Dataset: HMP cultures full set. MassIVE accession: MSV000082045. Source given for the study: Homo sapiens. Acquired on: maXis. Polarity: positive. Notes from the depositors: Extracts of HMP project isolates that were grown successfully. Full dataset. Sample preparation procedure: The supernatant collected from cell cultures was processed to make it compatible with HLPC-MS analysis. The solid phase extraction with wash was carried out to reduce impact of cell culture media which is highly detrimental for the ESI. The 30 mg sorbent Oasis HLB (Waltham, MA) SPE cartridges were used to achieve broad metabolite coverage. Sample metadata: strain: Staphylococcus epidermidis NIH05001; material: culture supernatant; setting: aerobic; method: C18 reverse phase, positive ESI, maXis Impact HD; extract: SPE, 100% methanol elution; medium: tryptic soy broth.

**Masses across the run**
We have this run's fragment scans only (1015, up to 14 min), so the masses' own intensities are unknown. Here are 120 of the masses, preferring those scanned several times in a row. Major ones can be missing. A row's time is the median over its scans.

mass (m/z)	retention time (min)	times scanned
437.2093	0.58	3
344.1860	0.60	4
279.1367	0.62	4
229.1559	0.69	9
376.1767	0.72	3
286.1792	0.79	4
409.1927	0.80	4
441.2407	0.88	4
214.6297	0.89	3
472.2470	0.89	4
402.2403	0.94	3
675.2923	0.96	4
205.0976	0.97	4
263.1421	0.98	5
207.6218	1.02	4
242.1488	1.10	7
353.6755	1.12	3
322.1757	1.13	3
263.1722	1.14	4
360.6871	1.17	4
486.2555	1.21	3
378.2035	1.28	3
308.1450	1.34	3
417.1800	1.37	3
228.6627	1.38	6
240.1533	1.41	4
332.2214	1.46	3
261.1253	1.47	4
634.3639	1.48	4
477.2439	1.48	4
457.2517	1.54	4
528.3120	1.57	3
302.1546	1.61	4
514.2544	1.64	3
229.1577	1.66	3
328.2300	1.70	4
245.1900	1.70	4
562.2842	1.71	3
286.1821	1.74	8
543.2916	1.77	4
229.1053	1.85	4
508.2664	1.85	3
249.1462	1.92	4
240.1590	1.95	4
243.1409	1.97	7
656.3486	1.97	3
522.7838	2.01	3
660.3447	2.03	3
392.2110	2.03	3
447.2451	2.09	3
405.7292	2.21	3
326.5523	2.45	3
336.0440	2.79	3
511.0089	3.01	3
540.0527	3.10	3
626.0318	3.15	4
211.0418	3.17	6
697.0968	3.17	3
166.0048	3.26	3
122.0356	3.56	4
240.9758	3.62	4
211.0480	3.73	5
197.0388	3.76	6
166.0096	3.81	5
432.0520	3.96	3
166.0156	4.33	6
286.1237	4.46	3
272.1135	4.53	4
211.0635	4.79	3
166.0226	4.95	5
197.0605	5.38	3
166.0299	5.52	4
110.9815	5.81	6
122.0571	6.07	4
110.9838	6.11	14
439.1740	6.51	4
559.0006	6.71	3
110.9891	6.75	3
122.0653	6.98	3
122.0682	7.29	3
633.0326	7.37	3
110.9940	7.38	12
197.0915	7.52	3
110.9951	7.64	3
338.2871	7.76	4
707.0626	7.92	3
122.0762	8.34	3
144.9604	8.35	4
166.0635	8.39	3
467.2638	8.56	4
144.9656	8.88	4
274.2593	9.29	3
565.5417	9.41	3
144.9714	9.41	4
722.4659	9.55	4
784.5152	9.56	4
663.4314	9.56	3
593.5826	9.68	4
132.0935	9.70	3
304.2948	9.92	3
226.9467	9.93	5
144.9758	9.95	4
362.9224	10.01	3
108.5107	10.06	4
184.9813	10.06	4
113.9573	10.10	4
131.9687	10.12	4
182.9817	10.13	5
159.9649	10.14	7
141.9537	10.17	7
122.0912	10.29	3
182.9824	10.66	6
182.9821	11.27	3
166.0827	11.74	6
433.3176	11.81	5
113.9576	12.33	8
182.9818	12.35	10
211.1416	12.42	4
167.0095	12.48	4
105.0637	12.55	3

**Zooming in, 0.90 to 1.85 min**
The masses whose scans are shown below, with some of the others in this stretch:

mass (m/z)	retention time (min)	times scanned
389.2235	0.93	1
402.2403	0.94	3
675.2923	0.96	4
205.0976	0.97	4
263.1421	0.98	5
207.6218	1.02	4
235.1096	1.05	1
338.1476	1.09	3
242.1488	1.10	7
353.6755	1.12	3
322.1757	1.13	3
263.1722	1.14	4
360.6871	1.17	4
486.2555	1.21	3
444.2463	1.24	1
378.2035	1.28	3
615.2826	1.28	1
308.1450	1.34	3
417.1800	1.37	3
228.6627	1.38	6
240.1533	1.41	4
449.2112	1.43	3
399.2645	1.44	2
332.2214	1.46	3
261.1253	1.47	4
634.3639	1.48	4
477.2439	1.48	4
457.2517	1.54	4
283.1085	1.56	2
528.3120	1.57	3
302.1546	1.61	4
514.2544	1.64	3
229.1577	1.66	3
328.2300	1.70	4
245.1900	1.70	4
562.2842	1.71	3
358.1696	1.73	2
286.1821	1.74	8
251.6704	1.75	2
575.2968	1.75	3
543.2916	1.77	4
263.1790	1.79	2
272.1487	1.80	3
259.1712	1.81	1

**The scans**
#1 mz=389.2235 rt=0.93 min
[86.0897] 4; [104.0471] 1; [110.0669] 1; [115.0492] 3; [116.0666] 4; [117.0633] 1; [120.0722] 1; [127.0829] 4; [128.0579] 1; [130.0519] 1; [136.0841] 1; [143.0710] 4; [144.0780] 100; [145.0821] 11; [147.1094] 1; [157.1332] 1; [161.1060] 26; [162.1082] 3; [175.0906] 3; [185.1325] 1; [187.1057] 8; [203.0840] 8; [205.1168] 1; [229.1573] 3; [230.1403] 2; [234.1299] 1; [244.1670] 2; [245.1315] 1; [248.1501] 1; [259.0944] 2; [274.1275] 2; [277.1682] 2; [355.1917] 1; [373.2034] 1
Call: Tentative composition C25H29N2O2+. Much of the strong signal is not assigned to this ion.

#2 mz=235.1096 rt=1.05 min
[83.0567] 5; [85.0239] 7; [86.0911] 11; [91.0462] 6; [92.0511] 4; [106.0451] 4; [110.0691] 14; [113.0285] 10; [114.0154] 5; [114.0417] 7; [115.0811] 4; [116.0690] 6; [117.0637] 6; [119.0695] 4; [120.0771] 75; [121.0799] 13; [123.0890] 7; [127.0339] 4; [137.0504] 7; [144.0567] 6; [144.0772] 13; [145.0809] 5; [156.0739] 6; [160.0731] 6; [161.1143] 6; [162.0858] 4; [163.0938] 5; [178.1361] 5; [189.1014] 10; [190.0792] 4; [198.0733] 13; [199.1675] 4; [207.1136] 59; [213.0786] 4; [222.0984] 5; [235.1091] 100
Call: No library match. Tentative formulas, best first: C10H20O4P+, score 0.11. Mass differences fit CO to 207.1136. Small ions: 119.0695 C5H11O3+.

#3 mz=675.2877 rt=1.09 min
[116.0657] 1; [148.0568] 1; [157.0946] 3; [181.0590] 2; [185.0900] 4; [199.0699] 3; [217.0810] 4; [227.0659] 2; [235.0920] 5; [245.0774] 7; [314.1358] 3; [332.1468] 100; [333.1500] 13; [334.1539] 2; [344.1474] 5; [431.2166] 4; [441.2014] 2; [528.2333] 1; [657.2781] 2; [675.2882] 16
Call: C27H43N6O14+; most likely C27H42N6O14 as [M+H]+. No structure assigned. Confidence 0.96.
Ranked candidates for C27H42N6O14 [M+H]+: CC(C)C(NC(=O)C(CC(=O)O)NC(=O)C(N)CCC(=O)O)C(=O)N1CCCC1C(=O)NC(CO)C(=O)NC(CCC(=O)O)C(=O)O (in silico): 11% | CC(C)C(NC(=O)C(CCC(=O)O)NC(=O)C(N)CC(=O)O)C(=O)N1CCCC1C(=O)NC(CO)C(=O)NC(CCC(=O)O)C(=O)O (in silico): 4% | something else: 85%

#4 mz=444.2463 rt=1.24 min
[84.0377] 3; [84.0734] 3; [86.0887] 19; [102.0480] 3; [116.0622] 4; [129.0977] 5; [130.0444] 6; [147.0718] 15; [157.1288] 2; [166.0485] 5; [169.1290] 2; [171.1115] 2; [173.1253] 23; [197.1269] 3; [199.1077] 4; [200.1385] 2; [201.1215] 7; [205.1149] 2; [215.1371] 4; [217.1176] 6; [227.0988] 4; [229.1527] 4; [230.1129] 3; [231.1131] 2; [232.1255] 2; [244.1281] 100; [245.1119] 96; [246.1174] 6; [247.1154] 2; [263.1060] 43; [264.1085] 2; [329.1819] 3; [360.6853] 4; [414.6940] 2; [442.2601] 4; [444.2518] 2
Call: C19H34N5O7+; most likely C19H33N5O7 as [M+H]+. No structure assigned. Confidence 0.92.
Peaks: 166.0485 C8H8NO3+ | 199.1077 C9H15N2O3+ | 217.1176 C9H17N2O4+ | 227.0988 C5H15N4O6+ | 244.1281 C10H18N3O4+ | 245.1119 C10H17N2O5+ (C9H17N3O2 lost)

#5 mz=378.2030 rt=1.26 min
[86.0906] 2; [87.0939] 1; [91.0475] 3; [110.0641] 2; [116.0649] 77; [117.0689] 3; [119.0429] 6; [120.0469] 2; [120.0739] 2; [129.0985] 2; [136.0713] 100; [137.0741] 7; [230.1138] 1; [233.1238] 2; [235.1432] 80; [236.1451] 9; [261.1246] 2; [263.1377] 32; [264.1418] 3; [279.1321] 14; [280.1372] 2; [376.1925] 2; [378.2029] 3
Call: C19H28N3O5+; most likely C19H27N3O5 as [M+H]+. No structure assigned. Confidence 0.99.
Ranked candidates for C19H27N3O5 [M+H]+: Tyr-Val-Pro, CC(C)C(NC(=O)C(N)Cc1ccc(O)cc1)C(=O)N1CCCC1C(=O)O: 15% | Val-Tyr-Pro, CC(C)C(N)C(=O)NC(Cc1ccc(O)cc1)C(=O)N1CCCC1C(=O)O: 7% | something else: 78%
Peaks: 136.0713 C3H10N3O3+ | 235.1432 C13H19N2O2+ (C6H9NO3 lost) | 263.1377 C14H19N2O3+ (C5H9NO2 lost) | 279.1321 C14H19N2O4+ (C5H9NO lost) | 378.2029 C19H28N3O5+ (precursor)

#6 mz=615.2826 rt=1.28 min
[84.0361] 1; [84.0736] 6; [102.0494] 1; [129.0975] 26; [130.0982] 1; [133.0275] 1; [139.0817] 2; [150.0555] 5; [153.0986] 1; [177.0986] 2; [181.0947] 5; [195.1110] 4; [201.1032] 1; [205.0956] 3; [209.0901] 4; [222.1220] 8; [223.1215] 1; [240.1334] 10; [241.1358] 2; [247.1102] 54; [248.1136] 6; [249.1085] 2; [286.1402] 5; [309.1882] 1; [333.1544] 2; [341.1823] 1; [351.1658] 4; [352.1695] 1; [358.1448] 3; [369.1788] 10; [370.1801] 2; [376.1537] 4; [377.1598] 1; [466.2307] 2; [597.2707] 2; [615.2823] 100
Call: C26H43N6O9S+; most likely C26H42N6O9S as [M+H]+. No structure assigned. Confidence 0.93.
Ranked candidates for C26H42N6O9S [M+H]+: CSCCC(NC(=O)C1CCCN1C(=O)C(CCC(=O)O)NC(=O)C(CCCCN)NC(=O)C1CCC(=O)N1)C(=O)O (in silico): 23% | something else: 77%
Peaks: 150.0555 C8H8NO2+ | 205.0956 C11H13N2O2+ | 222.1220 C11H16N3O2+ | 240.1334 C11H18N3O3+ | 597.2707 C26H41N6O8S+ (H2O lost) | 615.2823 C26H43N6O9S+ (precursor)

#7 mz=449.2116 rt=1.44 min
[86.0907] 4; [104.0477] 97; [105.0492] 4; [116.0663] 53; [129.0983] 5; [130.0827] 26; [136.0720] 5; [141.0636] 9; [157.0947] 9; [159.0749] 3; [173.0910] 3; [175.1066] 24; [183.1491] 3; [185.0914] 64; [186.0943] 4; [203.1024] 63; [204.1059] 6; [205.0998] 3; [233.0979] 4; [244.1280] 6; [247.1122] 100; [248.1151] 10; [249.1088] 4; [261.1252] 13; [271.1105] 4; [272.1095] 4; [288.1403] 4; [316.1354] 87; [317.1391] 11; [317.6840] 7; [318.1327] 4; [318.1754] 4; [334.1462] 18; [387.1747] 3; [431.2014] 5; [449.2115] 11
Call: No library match. Tentative formulas, best first: C23H33N2O5S+, score 0.09.

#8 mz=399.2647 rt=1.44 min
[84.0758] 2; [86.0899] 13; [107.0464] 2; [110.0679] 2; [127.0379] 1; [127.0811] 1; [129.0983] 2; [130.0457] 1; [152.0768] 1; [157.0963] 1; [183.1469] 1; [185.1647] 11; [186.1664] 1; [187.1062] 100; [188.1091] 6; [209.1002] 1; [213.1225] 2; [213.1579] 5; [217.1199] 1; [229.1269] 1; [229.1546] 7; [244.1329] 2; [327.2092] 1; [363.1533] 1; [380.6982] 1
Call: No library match. Tentative formulas, best first: C24H35N2O3+, score 0.36.

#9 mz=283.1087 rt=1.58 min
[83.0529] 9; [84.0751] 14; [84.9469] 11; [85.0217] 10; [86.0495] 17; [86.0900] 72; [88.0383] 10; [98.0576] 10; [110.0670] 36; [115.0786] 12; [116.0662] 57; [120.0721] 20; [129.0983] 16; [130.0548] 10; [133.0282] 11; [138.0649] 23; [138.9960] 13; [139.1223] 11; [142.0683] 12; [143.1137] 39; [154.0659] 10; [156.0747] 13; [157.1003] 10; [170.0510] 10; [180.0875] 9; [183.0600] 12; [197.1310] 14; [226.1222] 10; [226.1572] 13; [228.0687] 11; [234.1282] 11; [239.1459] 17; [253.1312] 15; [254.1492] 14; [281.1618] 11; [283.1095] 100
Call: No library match. Formula: undetermined. Mass differences fit C5H7NO3 to 154.0659. Small ions: 157.1003 C12H13+, 139.1223 C8H15N2+, 88.0383 C3H6NO2+.

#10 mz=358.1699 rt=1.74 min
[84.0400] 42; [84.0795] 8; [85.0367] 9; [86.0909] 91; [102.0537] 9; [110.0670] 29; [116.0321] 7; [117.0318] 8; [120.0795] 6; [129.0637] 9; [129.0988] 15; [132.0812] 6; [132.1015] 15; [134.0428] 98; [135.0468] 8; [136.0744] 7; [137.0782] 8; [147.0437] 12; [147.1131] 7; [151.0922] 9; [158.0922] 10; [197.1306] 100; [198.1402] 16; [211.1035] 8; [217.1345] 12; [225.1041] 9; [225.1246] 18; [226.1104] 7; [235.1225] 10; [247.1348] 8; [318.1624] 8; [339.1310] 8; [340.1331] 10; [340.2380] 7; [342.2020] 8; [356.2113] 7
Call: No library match. Formula: undetermined. Small ions: 132.0812 C9H10N+, 102.0537 C4H8NO2+, 84.0795 C5H10N+.

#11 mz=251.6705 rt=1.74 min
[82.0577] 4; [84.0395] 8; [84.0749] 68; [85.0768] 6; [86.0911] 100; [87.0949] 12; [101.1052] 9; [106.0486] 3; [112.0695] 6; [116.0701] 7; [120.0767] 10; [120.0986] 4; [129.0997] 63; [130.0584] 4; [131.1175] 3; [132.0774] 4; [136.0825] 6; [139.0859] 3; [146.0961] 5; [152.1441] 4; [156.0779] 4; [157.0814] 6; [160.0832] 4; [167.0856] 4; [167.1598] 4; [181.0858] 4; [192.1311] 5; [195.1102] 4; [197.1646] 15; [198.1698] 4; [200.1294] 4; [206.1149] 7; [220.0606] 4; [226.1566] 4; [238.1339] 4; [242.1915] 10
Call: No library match. Formula: undetermined.

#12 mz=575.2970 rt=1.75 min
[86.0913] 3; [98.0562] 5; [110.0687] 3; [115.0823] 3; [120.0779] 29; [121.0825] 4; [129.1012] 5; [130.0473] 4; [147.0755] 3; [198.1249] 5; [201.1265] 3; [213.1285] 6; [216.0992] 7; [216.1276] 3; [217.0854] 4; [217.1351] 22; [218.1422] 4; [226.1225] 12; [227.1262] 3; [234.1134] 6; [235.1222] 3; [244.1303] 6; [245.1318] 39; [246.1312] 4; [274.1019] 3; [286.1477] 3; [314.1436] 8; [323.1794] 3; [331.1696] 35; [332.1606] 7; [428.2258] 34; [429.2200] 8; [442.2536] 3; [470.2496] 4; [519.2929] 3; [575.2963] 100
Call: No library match. Formula: undetermined. Small ions: 147.0755 C5H11N2O3+.

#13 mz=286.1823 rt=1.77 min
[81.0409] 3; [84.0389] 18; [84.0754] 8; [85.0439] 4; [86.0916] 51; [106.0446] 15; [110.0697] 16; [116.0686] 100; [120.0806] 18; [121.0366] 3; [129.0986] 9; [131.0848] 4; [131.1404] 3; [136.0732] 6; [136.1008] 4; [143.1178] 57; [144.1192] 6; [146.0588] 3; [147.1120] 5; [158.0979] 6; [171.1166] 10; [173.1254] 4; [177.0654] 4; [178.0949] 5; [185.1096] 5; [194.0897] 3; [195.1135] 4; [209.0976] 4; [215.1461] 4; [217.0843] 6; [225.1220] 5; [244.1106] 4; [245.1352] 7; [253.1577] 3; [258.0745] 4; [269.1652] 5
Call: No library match. Formula: undetermined. Small ions: 147.1120 C6H15N2O2+.

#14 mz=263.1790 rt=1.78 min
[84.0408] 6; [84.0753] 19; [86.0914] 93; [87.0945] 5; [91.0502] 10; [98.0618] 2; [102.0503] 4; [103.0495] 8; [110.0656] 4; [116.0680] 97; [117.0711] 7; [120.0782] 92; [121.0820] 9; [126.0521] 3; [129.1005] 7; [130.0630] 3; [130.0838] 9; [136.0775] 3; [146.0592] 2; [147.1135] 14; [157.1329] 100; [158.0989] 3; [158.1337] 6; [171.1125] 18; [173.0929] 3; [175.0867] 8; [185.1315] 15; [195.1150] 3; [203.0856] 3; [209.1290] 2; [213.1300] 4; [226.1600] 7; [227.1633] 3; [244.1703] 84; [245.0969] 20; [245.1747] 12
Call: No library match. Formula: undetermined. Mass differences fit C6H6 to 185.1315. Small ions: 103.0495 C3H7N2O2+.

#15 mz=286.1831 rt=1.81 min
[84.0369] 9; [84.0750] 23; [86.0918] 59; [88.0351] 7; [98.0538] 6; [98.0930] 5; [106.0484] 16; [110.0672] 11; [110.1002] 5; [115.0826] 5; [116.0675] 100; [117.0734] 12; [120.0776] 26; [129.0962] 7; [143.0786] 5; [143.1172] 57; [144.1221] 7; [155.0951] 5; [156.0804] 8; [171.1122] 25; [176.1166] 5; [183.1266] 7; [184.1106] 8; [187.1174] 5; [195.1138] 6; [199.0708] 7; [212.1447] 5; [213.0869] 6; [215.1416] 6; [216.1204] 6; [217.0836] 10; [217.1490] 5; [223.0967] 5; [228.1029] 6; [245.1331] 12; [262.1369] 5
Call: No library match. Formula: undetermined.

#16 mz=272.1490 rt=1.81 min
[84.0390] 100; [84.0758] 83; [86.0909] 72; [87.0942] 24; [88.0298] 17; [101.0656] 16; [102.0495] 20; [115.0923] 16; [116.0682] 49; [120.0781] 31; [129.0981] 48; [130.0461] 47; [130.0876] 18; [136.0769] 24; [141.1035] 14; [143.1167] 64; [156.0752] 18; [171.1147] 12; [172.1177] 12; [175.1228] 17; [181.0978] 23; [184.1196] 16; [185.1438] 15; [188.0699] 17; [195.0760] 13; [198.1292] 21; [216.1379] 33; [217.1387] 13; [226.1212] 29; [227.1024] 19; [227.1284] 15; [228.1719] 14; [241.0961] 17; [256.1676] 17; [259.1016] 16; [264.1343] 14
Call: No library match. Formula: undetermined. Mass differences fit CH3NO to 227.1284.

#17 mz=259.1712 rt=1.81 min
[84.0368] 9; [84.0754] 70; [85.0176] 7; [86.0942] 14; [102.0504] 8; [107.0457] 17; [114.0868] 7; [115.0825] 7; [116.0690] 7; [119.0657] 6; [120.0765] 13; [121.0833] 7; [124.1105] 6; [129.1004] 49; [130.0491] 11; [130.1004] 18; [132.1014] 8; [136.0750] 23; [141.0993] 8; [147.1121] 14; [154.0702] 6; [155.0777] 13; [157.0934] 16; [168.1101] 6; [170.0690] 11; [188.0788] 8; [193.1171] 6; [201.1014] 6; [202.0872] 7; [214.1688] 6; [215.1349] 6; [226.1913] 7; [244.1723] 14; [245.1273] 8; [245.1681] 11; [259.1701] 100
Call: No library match. Formula: undetermined.

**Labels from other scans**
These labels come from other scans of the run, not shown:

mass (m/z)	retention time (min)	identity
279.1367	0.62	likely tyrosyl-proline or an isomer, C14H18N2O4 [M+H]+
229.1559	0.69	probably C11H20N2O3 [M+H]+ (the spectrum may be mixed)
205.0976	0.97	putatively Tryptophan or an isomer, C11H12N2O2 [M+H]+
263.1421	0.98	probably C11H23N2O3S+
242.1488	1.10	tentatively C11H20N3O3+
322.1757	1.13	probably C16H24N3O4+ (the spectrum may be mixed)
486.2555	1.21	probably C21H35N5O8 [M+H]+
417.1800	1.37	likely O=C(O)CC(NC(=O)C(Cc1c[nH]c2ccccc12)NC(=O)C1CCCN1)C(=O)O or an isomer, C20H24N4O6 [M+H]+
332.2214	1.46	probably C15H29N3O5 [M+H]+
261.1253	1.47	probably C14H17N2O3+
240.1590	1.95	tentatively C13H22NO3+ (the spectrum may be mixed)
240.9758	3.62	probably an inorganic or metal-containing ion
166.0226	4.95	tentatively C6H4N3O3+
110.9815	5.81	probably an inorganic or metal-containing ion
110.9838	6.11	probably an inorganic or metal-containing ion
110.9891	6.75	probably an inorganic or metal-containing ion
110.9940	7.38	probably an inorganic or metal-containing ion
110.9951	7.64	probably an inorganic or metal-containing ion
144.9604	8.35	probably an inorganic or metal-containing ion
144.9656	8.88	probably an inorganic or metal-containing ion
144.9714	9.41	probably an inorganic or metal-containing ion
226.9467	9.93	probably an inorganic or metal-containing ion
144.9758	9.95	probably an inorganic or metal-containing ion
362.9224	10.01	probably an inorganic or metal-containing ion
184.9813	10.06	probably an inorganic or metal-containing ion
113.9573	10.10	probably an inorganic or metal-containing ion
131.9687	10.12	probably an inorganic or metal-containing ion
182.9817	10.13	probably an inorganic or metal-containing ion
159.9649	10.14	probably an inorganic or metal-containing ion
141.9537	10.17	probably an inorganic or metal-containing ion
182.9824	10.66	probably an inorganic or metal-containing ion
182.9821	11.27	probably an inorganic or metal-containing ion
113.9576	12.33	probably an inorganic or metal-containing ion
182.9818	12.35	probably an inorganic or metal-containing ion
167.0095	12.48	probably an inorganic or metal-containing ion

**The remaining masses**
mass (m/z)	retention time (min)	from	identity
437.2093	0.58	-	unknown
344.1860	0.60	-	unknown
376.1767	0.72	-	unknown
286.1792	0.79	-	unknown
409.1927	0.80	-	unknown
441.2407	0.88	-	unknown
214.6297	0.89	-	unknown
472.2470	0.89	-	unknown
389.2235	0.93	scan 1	tentatively C25H29N2O2+ (the spectrum may be mixed)
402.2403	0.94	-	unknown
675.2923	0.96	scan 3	probably C27H42N6O14 [M+H]+
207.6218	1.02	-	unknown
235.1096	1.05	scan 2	unknown
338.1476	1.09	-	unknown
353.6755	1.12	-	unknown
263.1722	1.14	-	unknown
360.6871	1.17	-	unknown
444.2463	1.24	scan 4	probably C19H33N5O7 [M+H]+
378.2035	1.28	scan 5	probably C19H27N3O5 [M+H]+
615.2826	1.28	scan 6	probably C26H42N6O9S [M+H]+
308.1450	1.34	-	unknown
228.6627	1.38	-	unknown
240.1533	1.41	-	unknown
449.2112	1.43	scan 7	unknown
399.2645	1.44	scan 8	unknown
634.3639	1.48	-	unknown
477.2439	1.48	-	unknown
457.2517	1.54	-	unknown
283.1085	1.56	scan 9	unknown
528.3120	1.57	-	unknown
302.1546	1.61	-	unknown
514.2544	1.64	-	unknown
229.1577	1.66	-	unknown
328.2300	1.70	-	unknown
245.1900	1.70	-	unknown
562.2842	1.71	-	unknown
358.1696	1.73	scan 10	unknown
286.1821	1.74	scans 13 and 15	unknown
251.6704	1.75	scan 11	unknown
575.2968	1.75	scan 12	unknown
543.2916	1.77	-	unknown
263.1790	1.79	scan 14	unknown
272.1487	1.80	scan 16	unknown
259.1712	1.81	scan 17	unknown
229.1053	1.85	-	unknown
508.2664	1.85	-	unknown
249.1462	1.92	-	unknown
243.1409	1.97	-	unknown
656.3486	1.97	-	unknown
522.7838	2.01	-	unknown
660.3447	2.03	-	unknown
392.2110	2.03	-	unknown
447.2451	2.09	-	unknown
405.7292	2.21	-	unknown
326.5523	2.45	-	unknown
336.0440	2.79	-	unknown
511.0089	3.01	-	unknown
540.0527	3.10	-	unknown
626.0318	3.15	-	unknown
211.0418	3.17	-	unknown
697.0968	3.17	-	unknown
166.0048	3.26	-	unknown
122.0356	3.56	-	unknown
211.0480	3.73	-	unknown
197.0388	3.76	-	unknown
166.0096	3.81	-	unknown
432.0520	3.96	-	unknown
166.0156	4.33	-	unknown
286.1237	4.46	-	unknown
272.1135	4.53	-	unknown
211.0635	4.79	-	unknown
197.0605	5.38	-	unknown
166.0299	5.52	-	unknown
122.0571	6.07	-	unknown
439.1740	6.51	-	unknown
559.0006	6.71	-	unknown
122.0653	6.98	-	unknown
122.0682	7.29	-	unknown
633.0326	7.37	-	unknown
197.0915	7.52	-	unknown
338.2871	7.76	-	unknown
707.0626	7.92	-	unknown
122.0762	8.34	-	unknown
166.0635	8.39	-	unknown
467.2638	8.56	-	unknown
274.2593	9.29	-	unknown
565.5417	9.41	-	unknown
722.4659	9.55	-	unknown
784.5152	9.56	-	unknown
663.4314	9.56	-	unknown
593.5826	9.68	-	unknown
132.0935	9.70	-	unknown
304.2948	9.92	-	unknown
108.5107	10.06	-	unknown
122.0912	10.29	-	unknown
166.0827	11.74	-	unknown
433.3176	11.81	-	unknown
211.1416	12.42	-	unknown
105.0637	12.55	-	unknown